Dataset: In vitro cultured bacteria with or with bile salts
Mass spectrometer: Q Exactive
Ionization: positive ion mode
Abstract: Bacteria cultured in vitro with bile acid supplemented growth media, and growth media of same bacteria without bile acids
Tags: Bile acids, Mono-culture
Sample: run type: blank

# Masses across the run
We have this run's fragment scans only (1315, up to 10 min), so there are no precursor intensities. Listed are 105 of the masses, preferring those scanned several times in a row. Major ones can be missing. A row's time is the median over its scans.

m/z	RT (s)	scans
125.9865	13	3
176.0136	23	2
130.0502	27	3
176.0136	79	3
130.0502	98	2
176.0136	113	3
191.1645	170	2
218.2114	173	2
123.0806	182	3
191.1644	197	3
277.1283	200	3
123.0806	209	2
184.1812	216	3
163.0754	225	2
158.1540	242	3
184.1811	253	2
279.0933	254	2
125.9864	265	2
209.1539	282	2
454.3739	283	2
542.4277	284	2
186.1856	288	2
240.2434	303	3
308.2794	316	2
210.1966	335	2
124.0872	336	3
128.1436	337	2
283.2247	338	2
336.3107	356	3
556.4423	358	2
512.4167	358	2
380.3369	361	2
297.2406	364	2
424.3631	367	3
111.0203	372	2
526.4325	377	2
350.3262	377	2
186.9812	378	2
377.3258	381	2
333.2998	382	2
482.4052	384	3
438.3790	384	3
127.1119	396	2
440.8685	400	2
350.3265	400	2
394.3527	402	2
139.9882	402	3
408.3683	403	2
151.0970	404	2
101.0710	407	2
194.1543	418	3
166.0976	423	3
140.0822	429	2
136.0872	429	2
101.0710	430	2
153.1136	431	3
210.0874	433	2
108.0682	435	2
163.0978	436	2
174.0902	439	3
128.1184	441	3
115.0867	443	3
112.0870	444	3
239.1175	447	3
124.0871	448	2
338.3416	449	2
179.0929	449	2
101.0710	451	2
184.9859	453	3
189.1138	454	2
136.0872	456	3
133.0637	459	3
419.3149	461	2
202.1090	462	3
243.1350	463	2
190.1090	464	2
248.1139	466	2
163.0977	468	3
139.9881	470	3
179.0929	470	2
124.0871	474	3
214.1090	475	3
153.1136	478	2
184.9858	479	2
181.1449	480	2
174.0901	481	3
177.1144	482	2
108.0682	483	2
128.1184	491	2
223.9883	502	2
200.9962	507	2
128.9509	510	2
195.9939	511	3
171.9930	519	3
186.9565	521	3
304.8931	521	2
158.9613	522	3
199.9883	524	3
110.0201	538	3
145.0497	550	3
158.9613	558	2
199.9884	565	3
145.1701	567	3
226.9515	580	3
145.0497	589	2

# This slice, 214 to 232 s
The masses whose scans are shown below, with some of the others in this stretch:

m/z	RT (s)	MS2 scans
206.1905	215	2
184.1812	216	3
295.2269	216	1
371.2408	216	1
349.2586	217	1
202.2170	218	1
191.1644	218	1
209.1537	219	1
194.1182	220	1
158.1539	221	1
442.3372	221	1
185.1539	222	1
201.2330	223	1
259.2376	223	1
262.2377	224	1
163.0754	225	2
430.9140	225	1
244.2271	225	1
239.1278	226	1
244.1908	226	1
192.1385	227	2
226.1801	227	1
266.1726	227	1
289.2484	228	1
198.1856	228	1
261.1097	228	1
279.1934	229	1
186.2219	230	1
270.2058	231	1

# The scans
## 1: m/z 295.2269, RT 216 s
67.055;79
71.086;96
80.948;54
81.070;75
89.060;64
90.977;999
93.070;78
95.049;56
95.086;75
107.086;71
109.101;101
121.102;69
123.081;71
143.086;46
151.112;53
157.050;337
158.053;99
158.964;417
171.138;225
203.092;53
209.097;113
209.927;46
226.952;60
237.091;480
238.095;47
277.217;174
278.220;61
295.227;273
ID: Best ion formula, uncertain: C18H31O3+. Much of the strong signal is not assigned to this ion.

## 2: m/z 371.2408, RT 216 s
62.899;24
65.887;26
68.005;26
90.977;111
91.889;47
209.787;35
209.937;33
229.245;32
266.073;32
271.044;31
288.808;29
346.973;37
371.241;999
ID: The ion is C18H36NaO6+. Another ion of the same compound would help confirm this.

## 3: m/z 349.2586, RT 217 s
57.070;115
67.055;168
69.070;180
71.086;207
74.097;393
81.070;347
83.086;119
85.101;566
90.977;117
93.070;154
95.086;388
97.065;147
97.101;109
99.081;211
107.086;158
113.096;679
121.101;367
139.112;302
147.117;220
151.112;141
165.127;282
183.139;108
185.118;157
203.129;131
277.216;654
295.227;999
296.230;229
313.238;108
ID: Likely formula C18H36O6 ([M+H]+, ion C18H37O6+).
Chance of each structure for C18H36O6 [M+H]+: 9,10,12,13-Tetrahydroxyoctadecanoic acid, CCCCCC(O)C(O)CC(O)C(O)CCCCCCCC(=O)O: 0.34 | Tetrasclerol E, CCCC(O)C(O)CCC(O)C(O)CCCCCCCCC(=O)O: 0.06 | none of these: 0.60
Peak assignments: 313.238: C18H33O4+ | 295.227: C18H31O3+ | 277.216: C18H29O2+ | 203.129: C10H19O4+ | 185.118: C10H17O3+ | 183.139: C11H19O2+ | 165.127: C11H17O+ | 151.112: C10H15O+ | 147.117: C11H15+ | 139.112: C9H15O+ | 121.101: C9H13+ | 113.096: C7H13O+ | 107.086: C8H11+ | 99.081: C6H11O+ | 97.101: C7H13+ | 97.065: C6H9O+ | 95.086: C7H11+ | 93.070: C7H9+ | 85.101: C6H13+ | 83.086: C6H11+ | 81.070: C6H9+ | 71.086: C5H11+ | 69.070: C5H9+ | 67.055: C5H7+ | 57.070: C4H9+

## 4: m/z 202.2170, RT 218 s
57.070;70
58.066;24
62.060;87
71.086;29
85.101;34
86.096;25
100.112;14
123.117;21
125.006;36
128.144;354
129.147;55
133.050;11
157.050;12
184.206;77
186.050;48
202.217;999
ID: Likely formula C12H27NO ([M+H]+, ion C12H28NO+).
Peak assignments: 202.217: precursor | 184.206: C12H26N+ | 128.144: C8H18N+ | 86.096: C5H12N+ | 85.101: C6H13+ | 71.086: C5H11+ | 62.060: C2H8NO+ | 58.066: C3H8N+ | 57.070: C4H9+

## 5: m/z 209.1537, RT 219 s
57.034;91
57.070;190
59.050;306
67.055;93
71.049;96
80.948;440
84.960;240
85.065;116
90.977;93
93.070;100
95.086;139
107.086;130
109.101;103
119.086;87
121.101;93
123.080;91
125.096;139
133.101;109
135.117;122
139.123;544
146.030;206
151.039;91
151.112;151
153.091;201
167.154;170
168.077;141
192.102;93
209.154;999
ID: Neutral losses: C4H8 to 153.091. By mass alone: 167.154 C10H19N2+, 153.091 C9H13O2+, 151.112 C10H15O+, 139.123 C8H15N2+, 135.117 C10H15+, 133.101 C10H13+, 125.096 C8H13O+, 123.080 C8H11O+, 121.101 C9H13+, 119.086 C9H11+, 109.101 C8H13+, 107.086 C8H11+, 95.086 C7H11+, 93.070 C7H9+, 85.065 C5H9O+, 71.049 C4H7O+, 67.055 C5H7+, 59.050 C3H7O+, 57.070 C4H9+, 57.034 C3H5O+.

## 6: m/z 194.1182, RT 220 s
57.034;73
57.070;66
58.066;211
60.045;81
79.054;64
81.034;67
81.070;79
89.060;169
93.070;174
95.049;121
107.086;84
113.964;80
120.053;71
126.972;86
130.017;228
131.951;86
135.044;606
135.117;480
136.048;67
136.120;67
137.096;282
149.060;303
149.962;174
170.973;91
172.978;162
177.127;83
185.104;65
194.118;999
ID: Best ion formula, uncertain: C11H16NO2+. A better scan would help confirm this.
Peak assignments: 194.118: precursor | 149.060: C9H9O2+ | 137.096: C9H13O+ | 135.117: C10H15+ | 135.044: C8H7O2+ | 107.086: C8H11+ | 95.049: C6H7O+ | 93.070: C7H9+ | 81.070: C6H9+ | 81.034: C5H5O+ | 79.054: C6H7+ | 60.045: C2H6NO+ | 58.066: C3H8N+ | 57.070: C4H9+ | 57.034: C3H5O+

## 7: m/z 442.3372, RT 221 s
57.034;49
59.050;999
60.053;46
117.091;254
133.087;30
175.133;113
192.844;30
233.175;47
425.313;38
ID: Likely PPG (7), CC(O)COC(C)COC(C)COC(C)COC(C)COC(C)COC(C)CO (C21H44O8, [M+NH4]+). Likely class: Organooxygen compounds.
Chance of each structure for C21H44O8 [M+NH4]+: PPG (7), CC(O)COC(C)COC(C)COC(C)COC(C)COC(C)COC(C)CO: 0.84 | CC(O)COCC(C)OCC(C)OCC(C)OCC(C)OCC(C)OCC(C)O: 0.03 | none of these: 0.13
Peak assignments: 233.175: C12H25O4+ | 175.133: C9H19O3+ | 117.091: C6H13O2+ | 59.050: C3H7O+ | 57.034: C3H5O+

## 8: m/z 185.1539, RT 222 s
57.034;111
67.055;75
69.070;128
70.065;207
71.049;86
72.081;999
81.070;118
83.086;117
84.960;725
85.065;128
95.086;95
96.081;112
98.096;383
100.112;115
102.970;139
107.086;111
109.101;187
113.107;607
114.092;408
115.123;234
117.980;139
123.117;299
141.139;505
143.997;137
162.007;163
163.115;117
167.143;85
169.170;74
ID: By mass alone: 167.143 C11H19O+, 141.139 C8H17N2+, 123.117 C9H15+, 115.123 C6H15N2+, 114.092 C6H12NO+, 113.107 C6H13N2+, 109.101 C8H13+, 95.086 C7H11+, 85.065 C5H9O+, 83.086 C6H11+, 81.070 C6H9+, 71.049 C4H7O+, 69.070 C5H9+, 67.055 C5H7+, 57.034 C3H5O+.

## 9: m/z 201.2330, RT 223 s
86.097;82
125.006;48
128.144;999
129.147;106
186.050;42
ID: Likely formula C12H28N2 ([M+H]+, ion C12H29N2+).
Chance of each structure for C12H28N2 [M+H]+: N,N,N',N'-tetraethylbutane-1,4-diamine, CCN(CC)CCCCN(CC)CC: 0.34 | none of these: 0.66
Peak assignments: 128.144: C8H18N+ | 86.097: C5H12N+

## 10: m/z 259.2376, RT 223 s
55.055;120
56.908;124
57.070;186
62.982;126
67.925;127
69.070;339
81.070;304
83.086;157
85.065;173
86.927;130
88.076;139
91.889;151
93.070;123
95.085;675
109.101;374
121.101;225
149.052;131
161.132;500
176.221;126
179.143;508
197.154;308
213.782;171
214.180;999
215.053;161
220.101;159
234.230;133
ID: Neutral losses: C2H7N to 214.180. By mass alone: 95.085 C7H11+, 88.076 C4H10NO+, 85.065 C5H9O+, 83.086 C6H11+, 69.070 C5H9+, 55.055 C4H7+. Candidate ion formulas, none certain: C14H31N2O2+ 0.11.

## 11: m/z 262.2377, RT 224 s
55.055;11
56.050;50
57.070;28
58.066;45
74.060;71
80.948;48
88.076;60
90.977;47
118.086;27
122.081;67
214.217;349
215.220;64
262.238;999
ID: Tentatively N,N-bis(2-hydroxyethyl)decan-1-amine oxide, CCCCCCCCCC[N+]([O-])(CCO)CCO or a related isomer (C14H31NO3, [M+H]+).
Peak assignments: 262.238: precursor | 214.217: C13H28NO+ | 122.081: C4H12NO3+ | 118.086: C5H12NO2+ | 88.076: C4H10NO+ | 74.060: C3H8NO+ | 58.066: C3H8N+ | 57.070: C4H9+ | 56.050: C3H6N+

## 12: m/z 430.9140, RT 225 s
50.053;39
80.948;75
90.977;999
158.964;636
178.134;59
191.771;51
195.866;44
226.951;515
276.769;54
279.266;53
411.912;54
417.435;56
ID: Reads as salt cluster ion.

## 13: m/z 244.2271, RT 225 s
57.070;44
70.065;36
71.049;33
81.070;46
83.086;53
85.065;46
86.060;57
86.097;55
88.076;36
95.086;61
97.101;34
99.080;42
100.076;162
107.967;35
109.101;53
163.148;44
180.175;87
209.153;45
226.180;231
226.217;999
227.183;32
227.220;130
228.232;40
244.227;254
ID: Likely formula C14H29NO2 ([M+H]+, ion C14H30NO2+).
Peak assignments: 244.227: precursor | 226.217: C14H28NO+ | 180.175: C12H22N+ | 163.148: C12H19+ | 109.101: C8H13+ | 100.076: C5H10NO+ | 99.080: C6H11O+ | 95.086: C7H11+ | 86.097: C5H12N+ | 86.060: C4H8NO+ | 85.065: C5H9O+ | 83.086: C6H11+ | 81.070: C6H9+ | 57.070: C4H9+

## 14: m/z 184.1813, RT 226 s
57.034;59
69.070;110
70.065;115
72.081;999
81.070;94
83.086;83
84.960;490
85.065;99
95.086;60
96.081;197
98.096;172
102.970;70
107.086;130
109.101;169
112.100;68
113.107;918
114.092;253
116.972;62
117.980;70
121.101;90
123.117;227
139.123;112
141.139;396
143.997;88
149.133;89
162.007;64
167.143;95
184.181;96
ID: Best ion formula, uncertain: C10H22N3+. Another ion of the same compound would help confirm this.
Peak assignments: 184.181: precursor | 141.139: C8H17N2+ | 139.123: C8H15N2+ | 123.117: C9H15+ | 113.107: C6H13N2+ | 109.101: C8H13+ | 98.096: C6H12N+ | 96.081: C6H10N+ | 95.086: C7H11+ | 83.086: C6H11+ | 81.070: C6H9+ | 72.081: C4H10N+ | 70.065: C4H8N+ | 69.070: C5H9+

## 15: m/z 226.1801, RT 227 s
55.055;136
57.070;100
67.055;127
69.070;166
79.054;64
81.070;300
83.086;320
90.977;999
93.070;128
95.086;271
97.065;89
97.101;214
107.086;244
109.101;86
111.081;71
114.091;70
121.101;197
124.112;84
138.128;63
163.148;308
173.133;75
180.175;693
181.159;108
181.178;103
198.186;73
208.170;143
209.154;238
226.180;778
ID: Best ion formula, uncertain: C13H24NO2+.
Peak assignments: 226.180: precursor | 209.154: C13H21O2+ | 208.170: C13H22NO+ | 198.186: C12H24NO+ | 181.159: C12H21O+ | 180.175: C12H22N+ | 173.133: C13H17+ | 163.148: C12H19+ | 138.128: C9H16N+ | 124.112: C8H14N+ | 121.101: C9H13+ | 114.091: C6H12NO+ | 111.081: C7H11O+ | 109.101: C8H13+ | 107.086: C8H11+ | 97.101: C7H13+ | 97.065: C6H9O+ | 95.086: C7H11+ | 93.070: C7H9+ | 83.086: C6H11+ | 81.070: C6H9+ | 79.054: C6H7+ | 69.070: C5H9+ | 67.055: C5H7+ | 57.070: C4H9+ | 55.055: C4H7+

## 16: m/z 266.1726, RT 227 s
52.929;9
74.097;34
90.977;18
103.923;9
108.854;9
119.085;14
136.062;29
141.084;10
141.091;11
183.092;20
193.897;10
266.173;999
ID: The ion is C13H25NNaO3+. Another ion of the same compound would help confirm this.

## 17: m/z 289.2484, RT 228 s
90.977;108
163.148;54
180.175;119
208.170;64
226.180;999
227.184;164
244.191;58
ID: Best ion formula, uncertain: C15H33N2O3+.
Peak assignments: 244.191: C13H26NO3+ | 226.180: C13H24NO2+ | 208.170: C13H22NO+ | 180.175: C12H22N+ | 163.148: C12H19+

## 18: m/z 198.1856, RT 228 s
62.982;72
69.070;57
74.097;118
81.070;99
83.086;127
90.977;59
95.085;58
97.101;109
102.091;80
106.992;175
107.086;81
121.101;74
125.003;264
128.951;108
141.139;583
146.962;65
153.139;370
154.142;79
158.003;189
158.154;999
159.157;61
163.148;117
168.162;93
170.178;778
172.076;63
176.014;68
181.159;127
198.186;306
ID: Neutral losses: NH3 to 181.159, H2O + NH3 to 163.148. By mass alone: 158.154 C9H20NO+, 153.139 C9H17N2+, 141.139 C8H17N2+, 102.091 C5H12NO+, 97.101 C7H13+, 95.085 C7H11+, 83.086 C6H11+, 81.070 C6H9+, 74.097 C4H12N+, 69.070 C5H9+.

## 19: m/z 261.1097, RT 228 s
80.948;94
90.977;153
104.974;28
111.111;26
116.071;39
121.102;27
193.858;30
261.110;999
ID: The ion is C13H18NaO4+. Another ion of the same compound would help confirm this.

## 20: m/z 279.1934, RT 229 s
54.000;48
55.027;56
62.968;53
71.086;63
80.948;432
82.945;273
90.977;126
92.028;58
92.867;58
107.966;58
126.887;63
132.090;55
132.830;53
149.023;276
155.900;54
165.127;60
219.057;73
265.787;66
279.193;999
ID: Best ion formula, uncertain: C20H24N+. What was isolated is the M+1 isotope of that ion.

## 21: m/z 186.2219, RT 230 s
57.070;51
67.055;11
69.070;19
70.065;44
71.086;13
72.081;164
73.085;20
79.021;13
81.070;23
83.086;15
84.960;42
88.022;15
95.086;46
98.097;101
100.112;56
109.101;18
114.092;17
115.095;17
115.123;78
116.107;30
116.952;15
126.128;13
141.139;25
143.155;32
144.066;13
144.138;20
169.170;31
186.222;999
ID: Best ion formula, uncertain: C12H28N+.

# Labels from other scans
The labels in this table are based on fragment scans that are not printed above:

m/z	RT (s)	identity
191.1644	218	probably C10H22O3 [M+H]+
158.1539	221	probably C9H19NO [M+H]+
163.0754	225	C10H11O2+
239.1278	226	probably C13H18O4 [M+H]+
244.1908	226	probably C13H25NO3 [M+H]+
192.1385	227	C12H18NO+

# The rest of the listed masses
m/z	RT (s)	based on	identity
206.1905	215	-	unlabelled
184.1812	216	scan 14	tentatively C10H22N3+
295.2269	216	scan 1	tentatively C18H31O3+ (the spectrum may be mixed)
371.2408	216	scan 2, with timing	probably [M+Na]+ of the molecule that gives 349.2586 (C18H36O6)
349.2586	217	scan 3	probably C18H36O6 [M+H]+
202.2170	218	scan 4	probably C12H27NO [M+H]+
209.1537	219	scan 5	unlabelled
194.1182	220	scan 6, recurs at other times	tentatively C11H16NO2+ (perhaps background, or a peak's tail)
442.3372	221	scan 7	likely PPG (7), C21H44O8 [M+NH4]+, usually a lab contaminant
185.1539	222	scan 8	unlabelled
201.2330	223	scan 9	probably C12H28N2 [M+H]+
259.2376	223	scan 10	unlabelled
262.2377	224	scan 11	tentatively N,N-bis(2-hydroxyethyl)decan-1-amine oxide or an isomer, C14H31NO3 [M+H]+, usually a lab contaminant
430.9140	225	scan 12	probably a salt cluster ion
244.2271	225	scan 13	probably C14H29NO2 [M+H]+
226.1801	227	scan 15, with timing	probably [M+H-H2O]+ of the molecule that gives 244.1908 (C13H25NO3)
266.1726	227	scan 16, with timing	probably [M+Na]+ of the molecule that gives 244.1908 (C13H25NO3)
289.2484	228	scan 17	tentatively C15H33N2O3+
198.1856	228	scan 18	unlabelled
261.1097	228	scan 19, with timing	probably [M+Na]+ of the molecule that gives 239.1278 (C13H18O4)
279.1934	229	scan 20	perhaps an isotope peak of C20H24N+
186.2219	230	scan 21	tentatively C12H28N+
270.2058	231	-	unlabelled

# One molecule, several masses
- At 217 s, 2 masses probably come from one molecule, C18H36O6: 349.2586 [M+H]+ and 371.2408 [M+Na]+.
- At 226 s, 2 masses probably come from one molecule, C13H18O4: 239.1278 [M+H]+ and 261.1097 [M+Na]+.
- At 226 s, 3 masses probably come from one molecule, C13H25NO3: 244.1908 [M+H]+, 266.1726 [M+Na]+ and 226.1801 [M+H-H2O]+.